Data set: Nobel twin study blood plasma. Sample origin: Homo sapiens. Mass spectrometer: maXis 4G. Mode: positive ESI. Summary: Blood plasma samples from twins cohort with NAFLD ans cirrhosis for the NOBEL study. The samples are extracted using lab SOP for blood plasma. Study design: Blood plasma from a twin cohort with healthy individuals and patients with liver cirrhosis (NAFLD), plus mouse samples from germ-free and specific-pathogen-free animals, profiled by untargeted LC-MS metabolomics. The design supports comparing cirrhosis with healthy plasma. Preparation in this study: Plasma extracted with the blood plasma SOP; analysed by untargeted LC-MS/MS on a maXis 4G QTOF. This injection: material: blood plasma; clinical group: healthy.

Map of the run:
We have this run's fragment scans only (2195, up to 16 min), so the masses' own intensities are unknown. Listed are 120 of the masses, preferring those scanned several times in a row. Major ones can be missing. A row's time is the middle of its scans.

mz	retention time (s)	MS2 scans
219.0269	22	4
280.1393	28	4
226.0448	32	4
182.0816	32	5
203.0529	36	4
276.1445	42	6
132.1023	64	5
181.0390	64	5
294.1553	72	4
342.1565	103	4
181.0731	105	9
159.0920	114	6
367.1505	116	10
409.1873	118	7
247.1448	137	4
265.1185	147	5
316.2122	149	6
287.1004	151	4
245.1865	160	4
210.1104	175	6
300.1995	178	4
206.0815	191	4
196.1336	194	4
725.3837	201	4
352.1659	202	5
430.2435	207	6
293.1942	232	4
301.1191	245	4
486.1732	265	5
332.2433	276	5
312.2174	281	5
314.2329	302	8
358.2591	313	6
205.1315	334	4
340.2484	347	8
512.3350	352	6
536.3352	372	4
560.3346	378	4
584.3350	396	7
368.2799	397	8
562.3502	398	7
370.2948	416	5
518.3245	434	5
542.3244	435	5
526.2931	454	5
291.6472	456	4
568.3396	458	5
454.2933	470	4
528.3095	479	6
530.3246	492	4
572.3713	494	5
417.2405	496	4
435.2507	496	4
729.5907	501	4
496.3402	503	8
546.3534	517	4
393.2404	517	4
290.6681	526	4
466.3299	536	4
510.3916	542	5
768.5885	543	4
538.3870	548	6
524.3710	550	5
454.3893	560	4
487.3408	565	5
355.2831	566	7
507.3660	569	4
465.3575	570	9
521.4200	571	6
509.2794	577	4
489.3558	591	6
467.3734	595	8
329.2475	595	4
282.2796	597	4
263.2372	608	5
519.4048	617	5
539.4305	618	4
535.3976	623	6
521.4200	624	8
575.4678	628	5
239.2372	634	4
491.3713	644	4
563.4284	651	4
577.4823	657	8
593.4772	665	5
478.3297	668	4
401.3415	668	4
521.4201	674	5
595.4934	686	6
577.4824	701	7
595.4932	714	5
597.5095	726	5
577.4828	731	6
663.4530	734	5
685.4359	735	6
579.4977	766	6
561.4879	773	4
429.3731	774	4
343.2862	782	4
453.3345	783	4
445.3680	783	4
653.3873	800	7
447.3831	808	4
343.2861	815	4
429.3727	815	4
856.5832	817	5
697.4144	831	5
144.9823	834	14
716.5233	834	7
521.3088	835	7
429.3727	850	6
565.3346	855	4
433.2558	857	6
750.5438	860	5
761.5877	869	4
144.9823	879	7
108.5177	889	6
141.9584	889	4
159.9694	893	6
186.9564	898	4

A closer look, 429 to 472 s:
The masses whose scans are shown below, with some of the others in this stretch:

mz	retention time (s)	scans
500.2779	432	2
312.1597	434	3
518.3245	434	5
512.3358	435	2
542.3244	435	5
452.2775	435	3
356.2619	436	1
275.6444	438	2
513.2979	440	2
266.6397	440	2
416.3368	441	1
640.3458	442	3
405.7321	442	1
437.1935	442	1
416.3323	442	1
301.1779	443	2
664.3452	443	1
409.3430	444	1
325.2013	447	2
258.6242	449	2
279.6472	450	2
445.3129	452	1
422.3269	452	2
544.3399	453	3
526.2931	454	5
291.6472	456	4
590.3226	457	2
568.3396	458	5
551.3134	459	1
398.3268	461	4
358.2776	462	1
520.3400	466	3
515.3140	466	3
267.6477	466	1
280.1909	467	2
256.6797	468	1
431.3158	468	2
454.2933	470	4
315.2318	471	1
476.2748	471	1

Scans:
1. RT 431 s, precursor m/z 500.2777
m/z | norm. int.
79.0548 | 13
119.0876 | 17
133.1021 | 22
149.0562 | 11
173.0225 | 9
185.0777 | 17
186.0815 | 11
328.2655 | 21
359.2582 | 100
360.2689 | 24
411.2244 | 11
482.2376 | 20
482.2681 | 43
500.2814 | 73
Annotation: The ion is best explained as C25H43NO7P+.
Annotated peaks:
79.0548 = C6H7+
133.1021 = C10H13+
359.2582 = C23H35O3+
482.2681 = C25H41NO6P+ loss of H2O
500.2814 = C25H43NO7P+ (precursor)

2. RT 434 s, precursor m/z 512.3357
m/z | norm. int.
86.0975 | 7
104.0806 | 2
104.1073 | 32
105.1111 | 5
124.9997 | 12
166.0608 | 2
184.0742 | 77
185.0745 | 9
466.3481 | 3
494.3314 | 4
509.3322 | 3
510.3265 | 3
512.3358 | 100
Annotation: Ion C24H51NO8P+, likely [M+H]+ of C24H50NO8P; structure open. A better scan would help confirm this.
Annotated peaks:
104.1073 = C5H14NO+
124.9997 = C2H6O4P+
184.0742 = C5H15NO4P+
512.3358 = C24H51NO8P+ (precursor)

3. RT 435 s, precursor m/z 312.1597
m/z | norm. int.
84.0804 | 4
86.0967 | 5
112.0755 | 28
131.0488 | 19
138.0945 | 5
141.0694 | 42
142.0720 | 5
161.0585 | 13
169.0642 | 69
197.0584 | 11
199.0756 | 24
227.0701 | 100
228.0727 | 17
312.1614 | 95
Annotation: Level 3: related to the [M+H]+ ion of Piperine, O=C(C=CC=Cc1ccc2c(c1)OCO2)N1CCCCC1, with +C2H2 (+26.0157 Da). Ion C19H22NO3+, neutral C19H21NO3. The formula is firmer than the structure.
Annotated peaks:
84.0804 = C5H10N+
86.0967 = C5H12N+
112.0755 = C6H10NO+
131.0488 = C9H7O+
141.0694 = C11H9+
169.0642 = C12H9O+
199.0756 = C13H11O2+
227.0701 = C14H11O3+ loss of C5H11N
312.1614 = C19H22NO3+ (precursor)

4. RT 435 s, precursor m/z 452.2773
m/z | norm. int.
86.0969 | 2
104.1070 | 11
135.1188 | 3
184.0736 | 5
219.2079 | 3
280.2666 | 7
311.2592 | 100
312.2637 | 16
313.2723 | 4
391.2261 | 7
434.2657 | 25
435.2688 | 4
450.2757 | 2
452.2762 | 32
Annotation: Ion formula C21H43NO7P+; adduct and structure open. Class: Glycerophospholipids.
Annotated peaks:
104.1070 = C5H14NO+
184.0736 = C5H15NO4P+
311.2592 = C19H35O3+
391.2261 = C19H36O6P+ loss of C2H7NO
434.2657 = C21H41NO6P+ loss of H2O
452.2762 = C21H43NO7P+ (precursor)

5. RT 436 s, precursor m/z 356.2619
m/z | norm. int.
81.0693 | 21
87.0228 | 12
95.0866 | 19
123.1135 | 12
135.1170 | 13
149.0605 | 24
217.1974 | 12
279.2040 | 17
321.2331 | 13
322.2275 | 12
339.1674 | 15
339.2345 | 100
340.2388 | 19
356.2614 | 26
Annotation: Ion formula probably C20H38NO2S+. A better scan would help confirm this.
Annotated peaks:
81.0693 = C6H9+
135.1170 = C10H15+
149.0605 = C9H9O2+
339.2345 = C20H35O2S+ loss of NH3
356.2614 = C20H38NO2S+ (precursor)

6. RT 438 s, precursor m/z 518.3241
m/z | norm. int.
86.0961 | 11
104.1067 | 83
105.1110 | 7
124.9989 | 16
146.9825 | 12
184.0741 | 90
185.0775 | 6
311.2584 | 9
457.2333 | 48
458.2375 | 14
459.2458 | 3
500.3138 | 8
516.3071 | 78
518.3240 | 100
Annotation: Ion C26H49NO7P+, likely [M+H]+ of C26H48NO7P; structure open. Class: Glycerophospholipids.
Annotated peaks:
86.0961 = C5H12N+
104.1067 = C5H14NO+
124.9989 = C2H6O4P+
184.0741 = C5H15NO4P+
311.2584 = C19H35O3+
500.3138 = C26H47NO6P+ loss of H2O
518.3240 = C26H49NO7P+ (precursor)

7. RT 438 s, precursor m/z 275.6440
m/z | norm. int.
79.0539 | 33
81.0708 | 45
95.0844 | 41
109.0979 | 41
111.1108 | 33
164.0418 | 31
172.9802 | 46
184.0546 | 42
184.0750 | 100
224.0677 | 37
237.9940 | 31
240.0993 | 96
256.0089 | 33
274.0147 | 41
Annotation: Unknown.

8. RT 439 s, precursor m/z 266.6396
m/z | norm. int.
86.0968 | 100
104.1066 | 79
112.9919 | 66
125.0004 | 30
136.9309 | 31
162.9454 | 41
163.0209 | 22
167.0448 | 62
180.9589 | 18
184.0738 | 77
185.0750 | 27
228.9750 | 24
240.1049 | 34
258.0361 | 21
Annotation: Unassigned.

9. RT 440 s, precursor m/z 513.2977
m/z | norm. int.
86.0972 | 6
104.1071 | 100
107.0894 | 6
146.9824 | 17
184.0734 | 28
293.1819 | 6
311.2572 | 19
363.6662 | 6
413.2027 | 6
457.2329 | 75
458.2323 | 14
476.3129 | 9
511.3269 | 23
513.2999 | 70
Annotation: Fragments with one fitting formula: 104.1071 C5H14NO+, 86.0972 C5H12N+.

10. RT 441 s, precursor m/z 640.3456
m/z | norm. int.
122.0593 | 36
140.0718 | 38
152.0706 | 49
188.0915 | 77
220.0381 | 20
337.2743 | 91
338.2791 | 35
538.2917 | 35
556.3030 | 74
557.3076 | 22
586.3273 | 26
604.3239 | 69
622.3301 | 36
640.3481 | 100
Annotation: Ion C29H55NO12P+, likely [M+H]+ of C29H54NO12P; structure open.
Annotated peaks:
122.0593 = C7H8NO+
152.0706 = C8H10NO2+
188.0915 = C8H14NO4+
220.0381 = C7H11NO5P+
337.2743 = C21H37O3+
538.2917 = C28H45NO7P+
556.3030 = C28H47NO8P+
604.3239 = C29H51NO10P+ loss of 2 H2O
640.3481 = C29H55NO12P+ (precursor)
Possible structures for C29H54NO12P [M+H]+ (probability):
CCCCCC=CCC=CCCCCCCCC(=O)OCC(O)COP(=O)(O)OCCNCC1(O)OCC(O)C(O)C1O 0.20
CCCCCC=CCC=CCCCCCCCC(=O)OC(CO)COP(=O)(O)OCCNCC1(O)OCC(O)C(O)C1O 0.19
Hexosyl LPE 18:2, CCCCCC=CCC=CCCCCCCCC(=O)OC(CO)COP(=O)(O)OCCNC1OC(CO)C(O)C(O)C1O 0.09
not listed 0.52

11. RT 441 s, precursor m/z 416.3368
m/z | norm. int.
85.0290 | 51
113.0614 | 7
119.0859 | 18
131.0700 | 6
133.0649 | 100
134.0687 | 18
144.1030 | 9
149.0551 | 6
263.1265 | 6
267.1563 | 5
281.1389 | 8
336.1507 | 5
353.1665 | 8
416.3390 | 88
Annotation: Fragments are those of a acylcarnitine. Mass fits CAR 16:0;O, C23H45NO5, as [M+H]+.
Annotated peaks:
85.0290 = C4H5O2+
119.0859 = C9H11+
131.0700 = C6H11O3+
133.0649 = C9H9O+
416.3390 = C23H46NO5+ (precursor)

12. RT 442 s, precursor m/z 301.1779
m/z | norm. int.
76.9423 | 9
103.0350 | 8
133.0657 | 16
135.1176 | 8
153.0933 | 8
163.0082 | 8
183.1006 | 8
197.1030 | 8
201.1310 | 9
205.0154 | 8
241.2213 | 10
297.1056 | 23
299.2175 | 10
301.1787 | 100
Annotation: Ion formula probably C17H26NaO3+.

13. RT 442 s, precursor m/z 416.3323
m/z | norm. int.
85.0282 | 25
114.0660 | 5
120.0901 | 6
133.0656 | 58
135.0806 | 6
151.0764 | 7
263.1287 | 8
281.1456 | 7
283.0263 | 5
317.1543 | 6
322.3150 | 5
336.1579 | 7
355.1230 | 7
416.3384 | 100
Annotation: Fragments with one fitting formula: 135.0806 C9H11O+, 114.0660 C4H8N3O+, 85.0282 C4H5O2+.

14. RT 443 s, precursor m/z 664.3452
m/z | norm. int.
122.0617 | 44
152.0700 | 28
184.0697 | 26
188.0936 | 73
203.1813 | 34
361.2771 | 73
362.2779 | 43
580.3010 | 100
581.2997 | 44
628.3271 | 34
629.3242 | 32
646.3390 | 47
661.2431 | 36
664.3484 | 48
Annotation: Ion formula probably C31H55NO12P+. A better scan would help confirm this.

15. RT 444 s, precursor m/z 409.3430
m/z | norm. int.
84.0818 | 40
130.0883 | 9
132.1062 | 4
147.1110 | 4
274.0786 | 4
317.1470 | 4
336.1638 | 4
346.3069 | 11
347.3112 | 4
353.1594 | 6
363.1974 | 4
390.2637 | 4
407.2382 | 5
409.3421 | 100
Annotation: Ion C24H45N2O3+, likely [M+H]+ of C24H44N2O3; structure open.

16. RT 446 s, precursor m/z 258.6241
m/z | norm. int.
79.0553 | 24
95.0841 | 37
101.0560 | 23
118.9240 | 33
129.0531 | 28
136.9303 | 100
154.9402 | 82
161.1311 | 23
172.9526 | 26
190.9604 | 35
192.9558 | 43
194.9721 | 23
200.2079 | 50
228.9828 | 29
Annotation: Likely inorganic or metal-containing ion. A better scan would help confirm this.

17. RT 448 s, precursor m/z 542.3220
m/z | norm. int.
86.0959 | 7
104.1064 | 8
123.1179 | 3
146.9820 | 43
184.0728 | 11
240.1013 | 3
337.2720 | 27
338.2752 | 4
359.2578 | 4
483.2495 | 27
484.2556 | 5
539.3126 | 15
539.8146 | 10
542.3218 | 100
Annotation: Ion C26H50NNaO7P+, likely [M+Na]+ of C26H50NO7P; structure open. Class: Glycerophospholipids.
Annotated peaks:
86.0959 = C5H12N+
104.1064 = C5H14NO+
146.9820 = C2H5NaO4P+
240.1013 = C15H14NO2+
337.2720 = C19H38NaO3+
359.2578 = C23H35O3+
483.2495 = C23H41NaO7P+ loss of C3H9N
542.3218 = C26H50NNaO7P+ (precursor)

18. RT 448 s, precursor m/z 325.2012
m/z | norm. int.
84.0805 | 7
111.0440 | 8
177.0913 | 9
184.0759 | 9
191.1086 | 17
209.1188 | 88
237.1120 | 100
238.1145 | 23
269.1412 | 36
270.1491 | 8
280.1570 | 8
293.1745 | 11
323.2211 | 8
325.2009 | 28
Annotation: Ion formula probably C18H29O5+. A better scan would help confirm this.

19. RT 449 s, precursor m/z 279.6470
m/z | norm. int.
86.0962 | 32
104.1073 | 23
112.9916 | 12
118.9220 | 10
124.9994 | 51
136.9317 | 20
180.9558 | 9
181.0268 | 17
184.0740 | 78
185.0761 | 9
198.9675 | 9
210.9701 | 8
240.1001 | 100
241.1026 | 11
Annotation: No confident match or formula.

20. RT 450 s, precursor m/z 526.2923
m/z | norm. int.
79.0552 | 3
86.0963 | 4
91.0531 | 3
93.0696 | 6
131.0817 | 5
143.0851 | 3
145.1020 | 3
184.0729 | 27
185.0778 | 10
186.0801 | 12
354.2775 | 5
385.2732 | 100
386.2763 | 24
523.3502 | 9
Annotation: Ion formula C27H45NO7P+; adduct and structure open. Class: Glycerophospholipids.
Annotated peaks:
86.0963 = C5H12N+
93.0696 = C7H9+
184.0729 = C5H15NO4P+
385.2732 = C25H37O3+

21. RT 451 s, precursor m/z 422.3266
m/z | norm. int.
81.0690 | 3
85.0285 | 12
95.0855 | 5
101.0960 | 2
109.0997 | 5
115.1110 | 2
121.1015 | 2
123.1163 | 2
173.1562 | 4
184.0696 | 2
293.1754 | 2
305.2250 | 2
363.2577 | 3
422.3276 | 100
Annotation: Ion formula C25H44NO4+; adduct and structure open.
Annotated peaks:
81.0690 = C6H9+
85.0285 = C4H5O2+
95.0855 = C7H11+
101.0960 = C6H13O+
115.1110 = C7H15O+
121.1015 = C9H13+
123.1163 = C9H15+
293.1754 = C17H25O4+
422.3276 = C25H44NO4+ (precursor)

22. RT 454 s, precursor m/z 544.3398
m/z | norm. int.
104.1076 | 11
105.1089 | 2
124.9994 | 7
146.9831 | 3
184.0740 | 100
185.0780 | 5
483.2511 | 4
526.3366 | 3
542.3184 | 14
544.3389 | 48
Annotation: Ion formula C26H52NNaO7P+; adduct and structure open. Class: Glycerophospholipids. A better scan would help confirm this.
Annotated peaks:
104.1076 = C5H14NO+
544.3389 = C26H52NNaO7P+ (precursor)

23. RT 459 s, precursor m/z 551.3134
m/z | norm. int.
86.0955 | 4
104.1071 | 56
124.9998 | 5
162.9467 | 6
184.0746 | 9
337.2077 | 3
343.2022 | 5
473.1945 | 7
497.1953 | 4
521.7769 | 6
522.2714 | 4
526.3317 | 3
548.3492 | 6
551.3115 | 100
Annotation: Ion formula C30H48O7P+; adduct and structure open. Another ion of the same compound would help confirm this.

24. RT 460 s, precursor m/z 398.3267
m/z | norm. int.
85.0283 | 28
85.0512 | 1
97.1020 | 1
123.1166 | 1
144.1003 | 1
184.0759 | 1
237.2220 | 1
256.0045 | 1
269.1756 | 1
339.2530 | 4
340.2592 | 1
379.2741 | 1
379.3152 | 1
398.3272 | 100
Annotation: Ion C23H44NO4+, likely [M]+ of C23H44NO4; structure open. Class: Fatty Acyls.
Annotated peaks:
85.0283 = C4H5O2+
237.2220 = C16H29O+
339.2530 = C20H35O4+ loss of C3H9N
398.3272 = C23H44NO4+ (precursor)

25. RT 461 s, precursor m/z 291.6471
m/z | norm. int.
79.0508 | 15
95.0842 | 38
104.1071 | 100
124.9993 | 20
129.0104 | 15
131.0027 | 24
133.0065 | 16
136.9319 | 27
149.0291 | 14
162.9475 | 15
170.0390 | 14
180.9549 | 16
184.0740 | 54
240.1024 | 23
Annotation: Unassigned.

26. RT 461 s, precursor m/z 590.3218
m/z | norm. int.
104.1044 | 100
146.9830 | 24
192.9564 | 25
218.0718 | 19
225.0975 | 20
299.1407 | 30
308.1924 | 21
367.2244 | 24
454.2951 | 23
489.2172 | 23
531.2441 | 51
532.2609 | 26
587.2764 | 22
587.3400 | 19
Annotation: Ion formula C30H50NNaO7P+; adduct and structure open. A better scan would help confirm this.

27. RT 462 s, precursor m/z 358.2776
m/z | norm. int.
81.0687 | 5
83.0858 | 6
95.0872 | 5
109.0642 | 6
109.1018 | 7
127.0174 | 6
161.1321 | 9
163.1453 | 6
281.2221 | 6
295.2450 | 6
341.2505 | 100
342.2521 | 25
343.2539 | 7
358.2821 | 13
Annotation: Ion formula probably C20H40NO2S+. A better scan would help confirm this.
Annotated peaks:
83.0858 = C6H11+
109.0642 = C7H9O+
109.1018 = C8H13+
161.1321 = C12H17+
295.2450 = C19H35S+ loss of CH5NO2
341.2505 = C20H37O2S+ loss of NH3

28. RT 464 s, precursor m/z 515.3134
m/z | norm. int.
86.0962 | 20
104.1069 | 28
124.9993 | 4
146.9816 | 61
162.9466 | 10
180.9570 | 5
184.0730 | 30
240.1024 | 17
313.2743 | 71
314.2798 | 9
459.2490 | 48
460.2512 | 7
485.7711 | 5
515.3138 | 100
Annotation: Neutral losses: C4H8 to 459.2490. Fragments with one fitting formula: 104.1069 C5H14NO+, 86.0962 C5H12N+.

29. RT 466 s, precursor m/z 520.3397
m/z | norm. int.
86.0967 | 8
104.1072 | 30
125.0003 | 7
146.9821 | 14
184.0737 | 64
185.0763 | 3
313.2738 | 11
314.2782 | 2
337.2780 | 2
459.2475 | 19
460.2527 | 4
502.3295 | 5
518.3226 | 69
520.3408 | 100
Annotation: Ion formula C26H51NO7P+; adduct and structure open. Class: Glycerophospholipids.
Annotated peaks:
86.0967 = C5H12N+
104.1072 = C5H14NO+
125.0003 = C2H6O4P+
184.0737 = C5H15NO4P+
313.2738 = C19H37O3+
502.3295 = C26H49NO6P+ loss of H2O
520.3408 = C26H51NO7P+ (precursor)

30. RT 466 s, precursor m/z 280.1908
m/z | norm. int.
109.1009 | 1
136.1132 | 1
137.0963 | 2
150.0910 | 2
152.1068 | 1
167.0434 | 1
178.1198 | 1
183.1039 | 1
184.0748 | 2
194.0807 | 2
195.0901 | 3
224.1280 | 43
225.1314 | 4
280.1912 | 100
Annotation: Ion formula C16H26NO3+; adduct and structure open. A better scan would help confirm this.
Annotated peaks:
194.0807 = C10H12NO3+ loss of C6H14
224.1280 = C12H18NO3+ loss of C4H8
280.1912 = C16H26NO3+ (precursor)

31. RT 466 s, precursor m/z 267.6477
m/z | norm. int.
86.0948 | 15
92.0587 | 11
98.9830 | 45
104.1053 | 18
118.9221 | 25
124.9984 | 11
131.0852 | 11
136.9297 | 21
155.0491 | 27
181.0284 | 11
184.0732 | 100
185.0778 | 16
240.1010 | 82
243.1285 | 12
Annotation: Unassigned.

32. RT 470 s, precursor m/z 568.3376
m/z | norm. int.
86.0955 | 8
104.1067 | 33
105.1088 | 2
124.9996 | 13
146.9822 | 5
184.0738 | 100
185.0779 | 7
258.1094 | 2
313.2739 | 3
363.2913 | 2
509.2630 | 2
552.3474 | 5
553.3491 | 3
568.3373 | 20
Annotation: Probably LPC 22:6, C30H50NO7P, as [M+H]+.
Annotated peaks:
86.0955 = C5H12N+
104.1067 = C5H14NO+
124.9996 = C2H6O4P+
184.0738 = C5H15NO4P+
568.3373 = C30H51NO7P+ (precursor)

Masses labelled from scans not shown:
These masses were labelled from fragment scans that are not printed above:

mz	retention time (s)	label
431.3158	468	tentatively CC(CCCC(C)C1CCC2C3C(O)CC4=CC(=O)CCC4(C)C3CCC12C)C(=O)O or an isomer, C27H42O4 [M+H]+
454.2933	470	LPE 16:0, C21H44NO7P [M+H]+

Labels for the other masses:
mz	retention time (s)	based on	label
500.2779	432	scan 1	C25H43NO7P+
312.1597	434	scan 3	probably C19H21NO3 [M+H]+
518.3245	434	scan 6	probably C26H48NO7P [M+H]+
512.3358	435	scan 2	probably C24H50NO8P [M+H]+
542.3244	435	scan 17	probably C26H50NO7P [M+Na]+
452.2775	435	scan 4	C21H43NO7P+
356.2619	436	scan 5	tentatively C20H38NO2S+
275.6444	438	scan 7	not assigned
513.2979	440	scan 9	not assigned
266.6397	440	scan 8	not assigned
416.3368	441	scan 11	CAR 16:0;O, C23H45NO5 [M+H]+
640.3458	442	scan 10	probably C29H54NO12P [M+H]+
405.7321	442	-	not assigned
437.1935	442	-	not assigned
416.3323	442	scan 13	not assigned
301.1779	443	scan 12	tentatively C17H26NaO3+
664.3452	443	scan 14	tentatively C31H55NO12P+
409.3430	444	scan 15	probably C24H44N2O3 [M+H]+
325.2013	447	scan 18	tentatively C18H29O5+
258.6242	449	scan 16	probably an inorganic or metal-containing ion
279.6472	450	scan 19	not assigned
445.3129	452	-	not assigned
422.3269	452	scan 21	C25H44NO4+
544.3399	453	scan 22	probably C26H52NNaO7P+
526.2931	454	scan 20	C27H45NO7P+
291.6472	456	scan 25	not assigned
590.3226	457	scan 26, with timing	probably [M+Na]+ of the molecule that gives 568.3396 (likely LPC 22:6)
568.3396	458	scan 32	likely LPC 22:6, C30H50NO7P [M+H]+
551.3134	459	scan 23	probably C30H48O7P+
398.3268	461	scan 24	probably C23H44NO4 [M]+
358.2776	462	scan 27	tentatively C20H40NO2S+
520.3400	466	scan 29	C26H51NO7P+
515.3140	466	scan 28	not assigned
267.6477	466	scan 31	not assigned
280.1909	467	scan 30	probably C16H26NO3+
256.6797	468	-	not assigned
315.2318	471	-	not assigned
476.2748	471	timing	probably [M+Na]+ of the molecule that gives 454.2933 (LPE 16:0)

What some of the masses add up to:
- At 458 s, 2 masses probably come from one molecule, likely LPC 22:6 (C30H50NO7P): 568.3396 [M+H]+ and 590.3226 [M+Na]+.
- At 470 s, 2 masses probably come from one molecule, LPE 16:0 (C21H44NO7P): 454.2933 [M+H]+ and 476.2748 [M+Na]+.